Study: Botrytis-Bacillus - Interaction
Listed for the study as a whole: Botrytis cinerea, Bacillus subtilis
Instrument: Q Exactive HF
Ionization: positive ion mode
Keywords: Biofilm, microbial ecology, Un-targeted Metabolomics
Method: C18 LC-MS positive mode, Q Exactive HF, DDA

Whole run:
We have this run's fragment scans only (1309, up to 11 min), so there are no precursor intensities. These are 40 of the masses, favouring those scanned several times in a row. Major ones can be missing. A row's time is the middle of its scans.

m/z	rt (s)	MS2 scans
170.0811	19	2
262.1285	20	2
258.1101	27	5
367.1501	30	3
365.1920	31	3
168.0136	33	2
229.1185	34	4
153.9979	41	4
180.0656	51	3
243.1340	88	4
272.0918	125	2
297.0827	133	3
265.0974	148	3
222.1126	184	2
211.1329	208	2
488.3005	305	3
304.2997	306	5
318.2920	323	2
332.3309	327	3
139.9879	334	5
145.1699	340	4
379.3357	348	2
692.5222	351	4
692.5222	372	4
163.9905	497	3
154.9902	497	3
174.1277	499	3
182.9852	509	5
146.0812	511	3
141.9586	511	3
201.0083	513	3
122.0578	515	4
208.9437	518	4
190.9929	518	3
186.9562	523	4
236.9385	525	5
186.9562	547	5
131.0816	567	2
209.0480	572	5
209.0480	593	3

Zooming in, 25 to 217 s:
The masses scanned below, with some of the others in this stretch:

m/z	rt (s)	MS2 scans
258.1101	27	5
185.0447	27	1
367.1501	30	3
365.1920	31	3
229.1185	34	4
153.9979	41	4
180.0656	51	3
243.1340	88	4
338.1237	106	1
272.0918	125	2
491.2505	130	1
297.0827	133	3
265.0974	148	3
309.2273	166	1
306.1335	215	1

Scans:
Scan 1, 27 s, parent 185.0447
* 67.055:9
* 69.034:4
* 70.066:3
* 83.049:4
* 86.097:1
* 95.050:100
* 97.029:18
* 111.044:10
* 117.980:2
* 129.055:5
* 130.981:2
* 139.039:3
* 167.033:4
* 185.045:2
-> Ion formula C8H9O5+; adduct and structure open. Confidence 0.99.
Fragment ions:
- 67.055 C5H7+ loss of C3H2O5
- 83.049 C5H7O+ loss of C3H2O4
- 95.050 C6H7O+ loss of C2H2O4
- 97.029 C5H5O2+ loss of C3H4O3
- 111.044 C6H7O2+ loss of C2H2O3
- 129.055 C6H9O3+ loss of C2O2
- 167.033 C8H7O4+ loss of H2O
- 185.045 C8H9O5+ (precursor)

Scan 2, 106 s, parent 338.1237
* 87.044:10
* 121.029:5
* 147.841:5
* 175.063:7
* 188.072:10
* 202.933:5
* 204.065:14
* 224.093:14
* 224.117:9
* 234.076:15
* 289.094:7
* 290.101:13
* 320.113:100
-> Ion formula C16H20NO7+; adduct and structure open. Confidence 0.99.
Fragment ions:
- 87.044 C4H7O2+
- 121.029 C7H5O2+
- 188.072 C11H10NO2+ loss of C5H10O5
- 204.065 C11H10NO3+ loss of C5H10O4
- 224.093 C11H14NO4+ loss of C5H6O3
- 234.076 C12H12NO4+ loss of C4H8O3
- 320.113 C16H18NO6+ loss of H2O

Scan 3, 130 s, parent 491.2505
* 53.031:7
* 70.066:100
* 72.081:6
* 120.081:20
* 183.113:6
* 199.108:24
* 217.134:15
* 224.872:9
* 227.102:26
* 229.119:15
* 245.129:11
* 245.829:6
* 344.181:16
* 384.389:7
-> Ion C24H35N4O7+, likely [M+H]+ of C24H34N4O7; structure open. Confidence 0.96. Likely class: Polypeptides.
Ranked candidates for C24H34N4O7 [M+H]+:
- 23% CC(C)C(NC(=O)C(CCC(=O)O)NC(=O)C1CCCN1C(=O)C(N)Cc1ccccc1)C(=O)O (in silico)
- 77% something else
Fragment ions:
- 70.066 C4H8N+
- 72.081 C4H10N+
- 120.081 C8H10N+
- 183.113 C9H15N2O2+
- 199.108 C9H15N2O3+
- 217.134 C13H17N2O+
- 227.102 C10H15N2O4+
- 229.119 C10H17N2O4+
- 245.129 C14H17N2O2+

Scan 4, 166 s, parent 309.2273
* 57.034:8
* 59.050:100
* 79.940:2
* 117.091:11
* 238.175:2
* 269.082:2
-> Ion C15H33O6+, likely [M+H]+ of C15H32O6; structure open. Confidence 1.00. Likely class: Organooxygen compounds.
Ranked candidates for C15H32O6 [M+H]+:
- 28% PPG (5), CC(O)COC(C)COC(C)COC(C)COC(C)CO
- 8% CC(O)COCC(C)OC(C)COCC(C)OC(C)CO
- 4% CC(O)COC(C)COCC(C)OCC(C)OCC(C)O
- 3% OCCCOCCCOCCCOCCCOCCCO
- 57% something else
Fragment ions:
- 57.034 C3H5O+
- 59.050 C3H7O+
- 117.091 C6H13O2+ loss of C9H20O4

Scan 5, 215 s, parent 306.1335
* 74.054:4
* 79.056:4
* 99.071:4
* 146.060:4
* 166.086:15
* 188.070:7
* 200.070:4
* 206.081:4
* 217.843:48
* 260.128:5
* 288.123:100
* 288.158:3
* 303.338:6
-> Ion formula C16H20NO5+; adduct and structure open. Confidence 0.96.
Fragment ions:
- 146.060 C9H8NO+ loss of C7H12O4
- 166.086 C9H12NO2+ loss of C7H8O3
- 188.070 C11H10NO2+ loss of C5H10O3
- 206.081 C11H12NO3+ loss of C5H8O2
- 260.128 C15H18NO3+ loss of CH2O2
- 288.123 C16H18NO4+ loss of H2O

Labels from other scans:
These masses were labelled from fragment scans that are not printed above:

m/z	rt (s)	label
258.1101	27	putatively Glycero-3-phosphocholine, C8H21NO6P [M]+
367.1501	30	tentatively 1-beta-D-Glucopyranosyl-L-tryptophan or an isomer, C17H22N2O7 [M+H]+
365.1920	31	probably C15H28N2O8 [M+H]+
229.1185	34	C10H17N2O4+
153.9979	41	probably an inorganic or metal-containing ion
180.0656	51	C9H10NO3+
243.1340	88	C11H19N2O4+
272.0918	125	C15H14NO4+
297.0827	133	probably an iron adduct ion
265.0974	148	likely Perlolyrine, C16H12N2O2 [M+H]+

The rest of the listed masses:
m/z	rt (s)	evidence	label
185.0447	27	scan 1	C8H9O5+
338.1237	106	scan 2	C16H20NO7+
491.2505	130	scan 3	probably C24H34N4O7 [M+H]+
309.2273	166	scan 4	probably C15H32O6 [M+H]+
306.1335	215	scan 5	C16H20NO5+